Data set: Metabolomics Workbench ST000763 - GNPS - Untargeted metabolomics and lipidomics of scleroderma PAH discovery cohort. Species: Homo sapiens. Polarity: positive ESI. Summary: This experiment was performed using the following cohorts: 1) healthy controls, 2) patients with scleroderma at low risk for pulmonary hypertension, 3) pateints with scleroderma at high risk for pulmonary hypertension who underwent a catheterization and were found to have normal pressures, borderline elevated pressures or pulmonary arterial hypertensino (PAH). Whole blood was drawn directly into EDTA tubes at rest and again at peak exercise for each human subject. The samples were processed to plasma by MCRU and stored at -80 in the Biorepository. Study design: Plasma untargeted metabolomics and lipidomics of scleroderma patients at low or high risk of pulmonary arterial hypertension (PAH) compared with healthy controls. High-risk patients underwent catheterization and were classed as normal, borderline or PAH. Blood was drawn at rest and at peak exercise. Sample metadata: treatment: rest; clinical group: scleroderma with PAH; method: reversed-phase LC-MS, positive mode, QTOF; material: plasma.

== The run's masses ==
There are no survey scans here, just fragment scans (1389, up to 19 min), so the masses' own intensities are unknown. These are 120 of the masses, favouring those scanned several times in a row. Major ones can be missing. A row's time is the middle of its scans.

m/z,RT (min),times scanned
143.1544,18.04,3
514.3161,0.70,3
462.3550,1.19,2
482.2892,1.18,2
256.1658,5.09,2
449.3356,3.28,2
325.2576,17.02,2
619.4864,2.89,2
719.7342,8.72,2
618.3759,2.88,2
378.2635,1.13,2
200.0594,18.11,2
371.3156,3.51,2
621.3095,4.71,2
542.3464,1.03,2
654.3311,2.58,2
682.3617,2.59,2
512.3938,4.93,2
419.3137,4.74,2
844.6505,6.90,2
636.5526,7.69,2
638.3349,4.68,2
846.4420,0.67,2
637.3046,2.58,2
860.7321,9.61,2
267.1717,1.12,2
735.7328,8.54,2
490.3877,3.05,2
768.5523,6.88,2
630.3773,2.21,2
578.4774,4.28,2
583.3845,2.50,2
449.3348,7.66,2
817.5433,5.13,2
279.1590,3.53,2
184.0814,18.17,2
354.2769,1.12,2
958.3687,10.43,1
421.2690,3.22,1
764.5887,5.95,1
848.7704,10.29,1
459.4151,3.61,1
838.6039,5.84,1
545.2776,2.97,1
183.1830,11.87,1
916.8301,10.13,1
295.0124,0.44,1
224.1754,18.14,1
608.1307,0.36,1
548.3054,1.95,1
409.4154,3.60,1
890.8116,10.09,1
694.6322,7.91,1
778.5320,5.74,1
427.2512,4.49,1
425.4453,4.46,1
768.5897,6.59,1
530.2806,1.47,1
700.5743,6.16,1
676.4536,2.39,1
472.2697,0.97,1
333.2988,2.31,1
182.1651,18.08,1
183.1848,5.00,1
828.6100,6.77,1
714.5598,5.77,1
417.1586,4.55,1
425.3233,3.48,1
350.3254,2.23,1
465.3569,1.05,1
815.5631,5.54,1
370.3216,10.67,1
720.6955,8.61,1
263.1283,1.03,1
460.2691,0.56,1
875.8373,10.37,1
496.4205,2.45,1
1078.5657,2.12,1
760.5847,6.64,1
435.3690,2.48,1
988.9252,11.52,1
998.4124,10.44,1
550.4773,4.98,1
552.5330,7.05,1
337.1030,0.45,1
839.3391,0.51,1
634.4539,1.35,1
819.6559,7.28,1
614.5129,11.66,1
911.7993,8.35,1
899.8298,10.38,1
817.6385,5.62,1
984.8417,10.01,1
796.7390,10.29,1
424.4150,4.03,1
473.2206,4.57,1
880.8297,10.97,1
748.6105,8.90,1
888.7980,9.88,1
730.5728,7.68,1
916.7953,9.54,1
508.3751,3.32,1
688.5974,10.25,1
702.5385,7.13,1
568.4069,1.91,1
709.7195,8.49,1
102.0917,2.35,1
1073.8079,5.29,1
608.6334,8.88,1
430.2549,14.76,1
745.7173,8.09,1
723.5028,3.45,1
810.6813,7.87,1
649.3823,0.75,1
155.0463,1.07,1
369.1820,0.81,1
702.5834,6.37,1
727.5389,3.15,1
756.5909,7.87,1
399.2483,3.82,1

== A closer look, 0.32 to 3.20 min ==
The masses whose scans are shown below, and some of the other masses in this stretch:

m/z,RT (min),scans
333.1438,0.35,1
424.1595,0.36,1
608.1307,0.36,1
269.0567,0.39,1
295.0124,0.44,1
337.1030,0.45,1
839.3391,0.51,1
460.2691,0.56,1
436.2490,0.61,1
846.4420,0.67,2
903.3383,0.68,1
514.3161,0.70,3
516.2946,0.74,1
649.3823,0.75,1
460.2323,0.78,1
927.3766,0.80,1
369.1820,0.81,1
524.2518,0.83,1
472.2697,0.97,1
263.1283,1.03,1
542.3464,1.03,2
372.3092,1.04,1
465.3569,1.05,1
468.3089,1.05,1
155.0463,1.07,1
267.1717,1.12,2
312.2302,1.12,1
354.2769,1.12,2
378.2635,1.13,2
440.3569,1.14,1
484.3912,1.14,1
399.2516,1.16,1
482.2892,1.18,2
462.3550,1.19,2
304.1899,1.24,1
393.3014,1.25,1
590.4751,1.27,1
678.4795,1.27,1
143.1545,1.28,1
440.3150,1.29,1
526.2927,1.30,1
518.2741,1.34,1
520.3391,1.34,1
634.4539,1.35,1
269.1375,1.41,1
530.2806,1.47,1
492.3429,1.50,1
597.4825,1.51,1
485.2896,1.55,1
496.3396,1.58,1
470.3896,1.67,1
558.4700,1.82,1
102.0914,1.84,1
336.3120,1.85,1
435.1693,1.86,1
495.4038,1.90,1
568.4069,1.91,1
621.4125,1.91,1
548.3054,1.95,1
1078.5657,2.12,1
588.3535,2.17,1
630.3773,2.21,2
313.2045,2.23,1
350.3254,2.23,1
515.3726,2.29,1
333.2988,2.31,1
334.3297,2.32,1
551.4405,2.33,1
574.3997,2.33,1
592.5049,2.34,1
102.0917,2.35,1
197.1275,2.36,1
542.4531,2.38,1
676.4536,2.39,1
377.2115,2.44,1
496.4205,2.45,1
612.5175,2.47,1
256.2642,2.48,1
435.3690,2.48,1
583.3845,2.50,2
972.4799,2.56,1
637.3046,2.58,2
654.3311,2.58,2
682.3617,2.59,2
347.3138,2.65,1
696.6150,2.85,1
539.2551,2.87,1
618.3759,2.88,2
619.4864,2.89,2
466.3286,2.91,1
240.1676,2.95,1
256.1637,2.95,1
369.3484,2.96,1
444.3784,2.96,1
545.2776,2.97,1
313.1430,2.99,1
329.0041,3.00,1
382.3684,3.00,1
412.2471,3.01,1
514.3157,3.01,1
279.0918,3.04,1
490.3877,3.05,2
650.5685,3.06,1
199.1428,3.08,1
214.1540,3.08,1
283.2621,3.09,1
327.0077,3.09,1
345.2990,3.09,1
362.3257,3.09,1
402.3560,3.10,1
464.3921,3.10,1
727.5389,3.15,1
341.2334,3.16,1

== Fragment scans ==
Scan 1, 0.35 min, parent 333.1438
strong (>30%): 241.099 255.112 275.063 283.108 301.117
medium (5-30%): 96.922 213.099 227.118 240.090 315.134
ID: Mass differences fit H2O to 315.134, CH4O to 301.117.

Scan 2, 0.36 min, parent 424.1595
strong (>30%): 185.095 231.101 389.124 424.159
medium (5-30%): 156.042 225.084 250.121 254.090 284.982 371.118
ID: Tentative composition C20H26NO9+. (p = 0.58).
Chance of each structure for C20H22O9 [M+NH4]+:
  Naproxen Glucuronide, COc1ccc2cc(C(C)C(=O)OC3OC(C(=O)O)C(O)C(O)C3O)ccc2c1 (0.39)
  COc1cccc2cc(C(C)C(=O)OC3OC(C(=O)O)C(O)C(O)C3O)ccc12 (0.03)
  COc1ccc2cc(C(C)C(=O)OC3C(C(=O)O)OC(O)C(O)C3O)ccc2c1 (0.03)
  something else (0.55)

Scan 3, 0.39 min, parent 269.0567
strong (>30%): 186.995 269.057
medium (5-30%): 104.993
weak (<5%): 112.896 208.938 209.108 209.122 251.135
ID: The ion is C14H14KO3+. (p = 0.93) Class: Naphthalenes. This ion alone may not settle the call.

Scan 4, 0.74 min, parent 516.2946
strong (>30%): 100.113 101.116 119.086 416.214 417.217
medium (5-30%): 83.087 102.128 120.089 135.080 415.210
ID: Fragments with one fitting formula: 119.086 C9H11+, 102.128 C6H16N+, 100.113 C6H14N+.

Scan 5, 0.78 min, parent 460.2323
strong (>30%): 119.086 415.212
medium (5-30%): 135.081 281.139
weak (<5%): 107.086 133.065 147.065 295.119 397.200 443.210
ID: Ion C25H34NO7+, likely [M+NH4]+ of C25H30O7; structure open. A better scan would help confirm this. (p = 0.87)

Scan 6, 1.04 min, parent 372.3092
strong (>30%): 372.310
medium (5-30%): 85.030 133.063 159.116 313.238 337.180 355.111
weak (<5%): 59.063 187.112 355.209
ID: The ion is C21H42NO4+. A better scan would help confirm this.

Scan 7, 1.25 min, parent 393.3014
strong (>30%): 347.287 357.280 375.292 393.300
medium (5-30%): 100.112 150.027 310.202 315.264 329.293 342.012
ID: Mass differences fit H2O to 375.292, 2 H2O to 357.280. Fragments with one fitting formula: 100.112 C6H14N+.

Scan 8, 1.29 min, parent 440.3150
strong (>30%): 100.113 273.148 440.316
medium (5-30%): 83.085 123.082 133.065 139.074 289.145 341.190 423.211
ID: Tentative composition C28H42NO3+. A better scan would help confirm this. (p = 0.70).
Chance of each structure for C28H41NO3 [M+H]+:
  CCCCCc1cc2c(c(O)c1C(=O)NC1CCCCC1)C=CC(C)(CCC=C(C)C)O2 (0.15)
  CCCCCc1cc2c(c(O)c1C(=O)N(C)C1CCCC1)C=CC(C)(CCC=C(C)C)O2 (0.03)
  CCCCCc1cc2c(c(O)c1C(=O)NC1CCCCC1)C1C=C(C)CCC1C(C)(C)O2 (0.03)
  something else (0.79)

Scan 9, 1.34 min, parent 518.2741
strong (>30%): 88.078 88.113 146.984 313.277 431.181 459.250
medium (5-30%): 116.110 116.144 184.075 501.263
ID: Fragments with one fitting formula: 116.144 C7H18N+, 88.113 C5H14N+.

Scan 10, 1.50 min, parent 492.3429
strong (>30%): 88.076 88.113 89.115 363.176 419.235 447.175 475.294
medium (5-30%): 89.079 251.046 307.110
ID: Fragments with one fitting formula: 88.113 C5H14N+, 88.076 C4H10NO+.

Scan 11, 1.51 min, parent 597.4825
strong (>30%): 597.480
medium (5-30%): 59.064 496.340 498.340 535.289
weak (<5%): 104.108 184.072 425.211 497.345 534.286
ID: Fragments with one fitting formula: 104.108 C5H14NO+. Commonly read as 104.108 (choline), though other structures fit.

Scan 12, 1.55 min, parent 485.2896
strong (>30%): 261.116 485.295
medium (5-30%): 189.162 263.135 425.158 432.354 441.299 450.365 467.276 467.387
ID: Mass differences fit CO2 to 441.299.

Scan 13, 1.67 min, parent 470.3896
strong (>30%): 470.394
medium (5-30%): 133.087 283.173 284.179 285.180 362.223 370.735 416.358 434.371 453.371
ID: Mass differences fit 2 H2O to 434.371, 3 H2O to 416.358.

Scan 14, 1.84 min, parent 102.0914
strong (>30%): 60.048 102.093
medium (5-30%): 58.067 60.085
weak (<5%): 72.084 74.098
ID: Tentative composition C5H12NO+.

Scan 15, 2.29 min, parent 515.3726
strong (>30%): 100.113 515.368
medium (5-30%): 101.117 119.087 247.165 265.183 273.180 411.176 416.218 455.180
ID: Tentative composition C30H52NaO5+. A better scan would help confirm this.

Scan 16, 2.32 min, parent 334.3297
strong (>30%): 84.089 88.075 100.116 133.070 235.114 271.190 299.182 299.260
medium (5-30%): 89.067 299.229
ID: Fragments with one fitting formula: 88.075 C4H10NO+.

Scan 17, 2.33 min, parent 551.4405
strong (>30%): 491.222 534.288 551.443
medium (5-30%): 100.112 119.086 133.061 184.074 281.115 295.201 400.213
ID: Fragments with one fitting formula: 119.086 C9H11+, 100.112 C6H14N+.

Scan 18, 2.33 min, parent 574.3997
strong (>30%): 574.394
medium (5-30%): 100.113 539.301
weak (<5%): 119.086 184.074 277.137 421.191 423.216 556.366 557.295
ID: Fragments with one fitting formula: 119.086 C9H11+, 100.113 C6H14N+.

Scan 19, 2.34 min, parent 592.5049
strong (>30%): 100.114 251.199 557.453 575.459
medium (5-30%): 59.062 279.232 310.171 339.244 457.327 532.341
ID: Unknown.

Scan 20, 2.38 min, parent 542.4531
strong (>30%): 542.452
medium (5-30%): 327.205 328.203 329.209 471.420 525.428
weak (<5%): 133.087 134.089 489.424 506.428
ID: Tentative composition C28H62NO8+. What was isolated is the M+2 isotope of that ion.

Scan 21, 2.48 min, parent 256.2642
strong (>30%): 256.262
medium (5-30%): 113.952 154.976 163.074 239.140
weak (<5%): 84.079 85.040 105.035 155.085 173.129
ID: Tentative composition C16H34NO+.

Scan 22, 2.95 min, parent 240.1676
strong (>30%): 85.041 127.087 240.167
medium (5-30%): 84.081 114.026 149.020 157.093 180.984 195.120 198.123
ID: Fragments with one fitting formula: 84.081 C5H10N+.

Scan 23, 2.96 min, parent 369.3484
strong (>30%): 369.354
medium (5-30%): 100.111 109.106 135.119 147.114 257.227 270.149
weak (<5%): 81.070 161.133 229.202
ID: Tentative composition C27H45+. The call may need more than this one scan.

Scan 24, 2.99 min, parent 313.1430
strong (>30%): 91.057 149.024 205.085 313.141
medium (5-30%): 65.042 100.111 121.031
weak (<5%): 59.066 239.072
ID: The ion is C19H21O4+. A better scan would help confirm this.

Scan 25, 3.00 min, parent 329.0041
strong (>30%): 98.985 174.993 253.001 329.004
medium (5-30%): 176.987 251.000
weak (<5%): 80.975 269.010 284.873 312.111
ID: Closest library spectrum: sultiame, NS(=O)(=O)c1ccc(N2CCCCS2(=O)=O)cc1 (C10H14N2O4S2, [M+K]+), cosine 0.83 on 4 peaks; too weak to name it. Candidate ion formulas, none certain: C6H11N4O8P2+, score 0.17.

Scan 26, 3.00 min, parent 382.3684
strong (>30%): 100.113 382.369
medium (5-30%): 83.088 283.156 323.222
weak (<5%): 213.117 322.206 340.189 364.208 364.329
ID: Tentative composition C24H48NO2+. A better scan would help confirm this. (p = 0.73)

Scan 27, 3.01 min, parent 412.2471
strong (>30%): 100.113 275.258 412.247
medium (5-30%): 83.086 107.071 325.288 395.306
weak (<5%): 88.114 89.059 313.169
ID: Fragments with one fitting formula: 107.071 C4H11O3+, 100.113 C6H14N+, 83.086 C6H11+.

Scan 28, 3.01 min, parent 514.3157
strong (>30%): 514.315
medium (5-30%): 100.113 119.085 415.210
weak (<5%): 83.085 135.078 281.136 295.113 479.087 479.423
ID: Fragments with one fitting formula: 119.085 C9H11+, 100.113 C6H14N+, 83.085 C6H11+.

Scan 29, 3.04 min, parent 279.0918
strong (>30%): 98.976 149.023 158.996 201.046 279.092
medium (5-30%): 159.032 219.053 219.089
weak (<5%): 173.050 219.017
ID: Likely metal adduct ion. (p = 0.56)

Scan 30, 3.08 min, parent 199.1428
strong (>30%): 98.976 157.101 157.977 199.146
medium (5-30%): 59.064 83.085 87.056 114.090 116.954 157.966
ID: Fragments with one fitting formula: 87.056 C3H7N2O+, 83.085 C6H11+.

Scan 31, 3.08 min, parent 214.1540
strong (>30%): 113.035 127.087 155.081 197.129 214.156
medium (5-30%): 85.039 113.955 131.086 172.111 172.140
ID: Assigned ions: 197.129 C10H17N2O2+, 155.081 C7H11N2O2+, 127.087 C6H11N2O+, 113.035 C4H5N2O2+. Tentative composition C10H20N3O2+. (p = 0.74)

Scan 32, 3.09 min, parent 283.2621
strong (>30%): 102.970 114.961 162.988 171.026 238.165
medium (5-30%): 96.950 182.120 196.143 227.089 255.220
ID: The ion is C18H35O2+. A better scan would help confirm this. Much of the strong signal is not assigned to this ion.

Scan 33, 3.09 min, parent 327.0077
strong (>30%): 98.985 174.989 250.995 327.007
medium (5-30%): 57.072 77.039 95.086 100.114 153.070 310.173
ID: The ion is C9H19Cl3O4P+. A better scan would help confirm this.

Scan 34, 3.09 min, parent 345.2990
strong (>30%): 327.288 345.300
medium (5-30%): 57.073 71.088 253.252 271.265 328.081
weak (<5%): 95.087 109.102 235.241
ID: Peaks explained: 327.288 C20H39O3+, 271.265 C17H35O2+, 253.252 C17H33O+. Tentatively the lipid MG 17:0 (C20H40O4, [M+H]+). (p = 0.62)

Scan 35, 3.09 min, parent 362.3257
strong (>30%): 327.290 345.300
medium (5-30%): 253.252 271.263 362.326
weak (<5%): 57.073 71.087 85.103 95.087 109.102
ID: Elutes with scan 34, and together they fit one molecule, C20H40O4, as [M+H]+ there and [M+NH4]+ here. Assigned product ions: 345.300 C20H41O4+, 327.290 C20H39O3+, 253.252 C17H33O+. Likely the lipid MG 17:0 (C20H40O4, [M+NH4]+). (p = 0.83)

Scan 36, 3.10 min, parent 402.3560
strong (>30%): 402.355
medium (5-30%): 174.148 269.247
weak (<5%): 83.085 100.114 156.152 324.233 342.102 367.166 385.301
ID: Tentative composition C23H48NO4+. A better scan would help confirm this. (p = 0.79)

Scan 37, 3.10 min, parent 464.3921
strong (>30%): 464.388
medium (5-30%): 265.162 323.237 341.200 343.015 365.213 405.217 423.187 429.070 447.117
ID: No annotation.

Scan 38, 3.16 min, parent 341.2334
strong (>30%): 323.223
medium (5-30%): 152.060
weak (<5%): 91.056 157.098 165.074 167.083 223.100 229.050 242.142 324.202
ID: Candidate ion formulas, none certain: C20H29N4O+, score 0.46. Mass differences fit H2O to 323.223.

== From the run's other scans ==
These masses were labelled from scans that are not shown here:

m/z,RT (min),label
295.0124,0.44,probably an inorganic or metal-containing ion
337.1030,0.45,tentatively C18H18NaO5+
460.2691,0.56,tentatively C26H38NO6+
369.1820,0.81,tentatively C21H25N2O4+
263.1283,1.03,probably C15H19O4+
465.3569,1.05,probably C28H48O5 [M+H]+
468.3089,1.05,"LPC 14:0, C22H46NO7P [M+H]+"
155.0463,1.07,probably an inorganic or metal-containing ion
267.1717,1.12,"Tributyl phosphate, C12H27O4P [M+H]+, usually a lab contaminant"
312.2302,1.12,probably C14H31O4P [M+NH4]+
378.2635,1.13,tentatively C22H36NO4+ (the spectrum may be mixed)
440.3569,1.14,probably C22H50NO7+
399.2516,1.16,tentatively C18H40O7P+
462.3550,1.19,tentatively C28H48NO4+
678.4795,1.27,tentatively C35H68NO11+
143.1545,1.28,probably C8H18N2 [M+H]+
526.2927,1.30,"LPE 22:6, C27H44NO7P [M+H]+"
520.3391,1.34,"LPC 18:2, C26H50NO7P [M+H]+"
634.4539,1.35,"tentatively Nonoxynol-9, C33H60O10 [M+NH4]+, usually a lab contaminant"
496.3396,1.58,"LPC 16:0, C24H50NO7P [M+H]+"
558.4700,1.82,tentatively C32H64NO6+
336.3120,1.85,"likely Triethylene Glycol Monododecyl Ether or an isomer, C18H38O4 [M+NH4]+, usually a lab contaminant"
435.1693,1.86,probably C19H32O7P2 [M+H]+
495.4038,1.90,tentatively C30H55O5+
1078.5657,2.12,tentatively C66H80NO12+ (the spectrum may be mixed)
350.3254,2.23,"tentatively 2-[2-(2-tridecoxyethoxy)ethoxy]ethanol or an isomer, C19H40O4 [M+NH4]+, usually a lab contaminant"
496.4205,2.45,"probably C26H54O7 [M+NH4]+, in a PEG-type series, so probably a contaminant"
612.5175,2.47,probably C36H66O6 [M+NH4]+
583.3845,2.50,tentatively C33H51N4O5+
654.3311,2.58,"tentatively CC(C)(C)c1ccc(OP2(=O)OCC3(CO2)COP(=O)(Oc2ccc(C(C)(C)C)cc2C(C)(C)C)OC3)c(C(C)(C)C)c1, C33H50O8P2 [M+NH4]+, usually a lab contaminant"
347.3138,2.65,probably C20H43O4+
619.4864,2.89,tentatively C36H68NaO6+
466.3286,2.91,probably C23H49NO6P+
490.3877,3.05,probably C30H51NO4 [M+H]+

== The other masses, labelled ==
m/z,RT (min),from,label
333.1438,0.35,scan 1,no label
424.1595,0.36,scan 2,tentatively C20H26NO9+
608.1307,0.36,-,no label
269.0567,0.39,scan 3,probably C14H14KO3+
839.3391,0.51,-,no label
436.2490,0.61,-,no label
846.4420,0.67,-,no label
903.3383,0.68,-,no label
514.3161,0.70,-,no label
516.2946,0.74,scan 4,no label
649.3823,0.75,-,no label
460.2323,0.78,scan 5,probably C25H30O7 [M+NH4]+
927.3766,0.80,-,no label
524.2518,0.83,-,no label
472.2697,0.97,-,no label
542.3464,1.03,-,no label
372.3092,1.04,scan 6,probably C21H42NO4+
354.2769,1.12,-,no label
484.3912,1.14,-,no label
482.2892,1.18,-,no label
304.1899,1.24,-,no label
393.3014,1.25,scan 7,no label
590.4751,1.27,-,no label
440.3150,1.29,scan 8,tentatively C28H42NO3+
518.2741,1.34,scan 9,no label
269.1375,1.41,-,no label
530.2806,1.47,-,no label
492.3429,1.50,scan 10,no label
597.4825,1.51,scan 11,no label
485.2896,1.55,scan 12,no label
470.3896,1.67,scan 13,no label
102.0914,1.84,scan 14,tentatively C5H12NO+
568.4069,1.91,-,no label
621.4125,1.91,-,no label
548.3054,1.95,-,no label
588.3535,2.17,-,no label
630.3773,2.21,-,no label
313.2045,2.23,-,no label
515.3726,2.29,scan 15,tentatively C30H52NaO5+
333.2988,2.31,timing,"probably [M+H]+ of the molecule that gives 350.3254 (tentatively 2-[2-(2-tridecoxyethoxy)ethoxy]ethanol or an isomer), usually a lab contaminant"
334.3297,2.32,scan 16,no label
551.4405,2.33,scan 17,no label
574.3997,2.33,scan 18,no label
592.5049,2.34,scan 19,no label
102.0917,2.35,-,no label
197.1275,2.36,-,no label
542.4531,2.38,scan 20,perhaps an isotope peak of C28H62NO8+
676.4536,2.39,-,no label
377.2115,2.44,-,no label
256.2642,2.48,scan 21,tentatively C16H34NO+
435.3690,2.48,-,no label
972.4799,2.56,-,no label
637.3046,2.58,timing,"probably [M+H]+ of the molecule that gives 654.3311 (C33H50O8P2), usually a lab contaminant"
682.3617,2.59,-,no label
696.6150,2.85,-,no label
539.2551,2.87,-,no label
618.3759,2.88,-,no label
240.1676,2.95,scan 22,no label
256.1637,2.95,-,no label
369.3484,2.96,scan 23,tentatively C27H45+
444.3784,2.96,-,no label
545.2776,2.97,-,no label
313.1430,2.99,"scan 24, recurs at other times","probably C19H21O4+ (perhaps background, or a peak's tail)"
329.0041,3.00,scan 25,no label
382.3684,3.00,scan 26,tentatively C24H48NO2+
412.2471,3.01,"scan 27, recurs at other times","no label (perhaps background, or a peak's tail)"
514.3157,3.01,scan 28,no label
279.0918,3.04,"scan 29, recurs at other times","probably a metal adduct ion (perhaps background, or a peak's tail)"
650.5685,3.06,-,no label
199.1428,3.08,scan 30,no label
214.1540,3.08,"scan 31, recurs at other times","tentatively C10H20N3O2+ (perhaps background, or a peak's tail)"
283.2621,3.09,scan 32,probably C18H35O2+ (the spectrum may be mixed)
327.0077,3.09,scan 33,probably C9H19Cl3O4P+
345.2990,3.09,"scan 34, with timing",probably [M+H]+ of the molecule that gives 362.3257 (likely MG 17:0)
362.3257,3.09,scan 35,"likely MG 17:0, C20H40O4 [M+NH4]+"
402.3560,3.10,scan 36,tentatively C23H48NO4+
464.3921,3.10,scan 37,no label
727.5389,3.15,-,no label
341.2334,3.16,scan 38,no label

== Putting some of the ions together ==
- At 2.23 min, 2 masses probably come from one molecule, tentatively 2-[2-(2-tridecoxyethoxy)ethoxy]ethanol or an isomer (C19H40O4), usually a lab contaminant: 350.3254 [M+NH4]+ and 333.2988 [M+H]+.
- At 2.58 min, 2 masses probably come from one molecule, tentatively CC(C)(C)c1ccc(OP2(=O)OCC3(CO2)COP(=O)(Oc2ccc(C(C)(C)C)cc2C(C)(C)C)OC3)c(C(C)(C)C)c1 (C33H50O8P2), usually a lab contaminant: 654.3311 [M+NH4]+ and 637.3046 [M+H]+.
- At 3.09 min, 2 masses probably come from one molecule, likely MG 17:0 (C20H40O4): 362.3257 [M+NH4]+ and 345.2990 [M+H]+.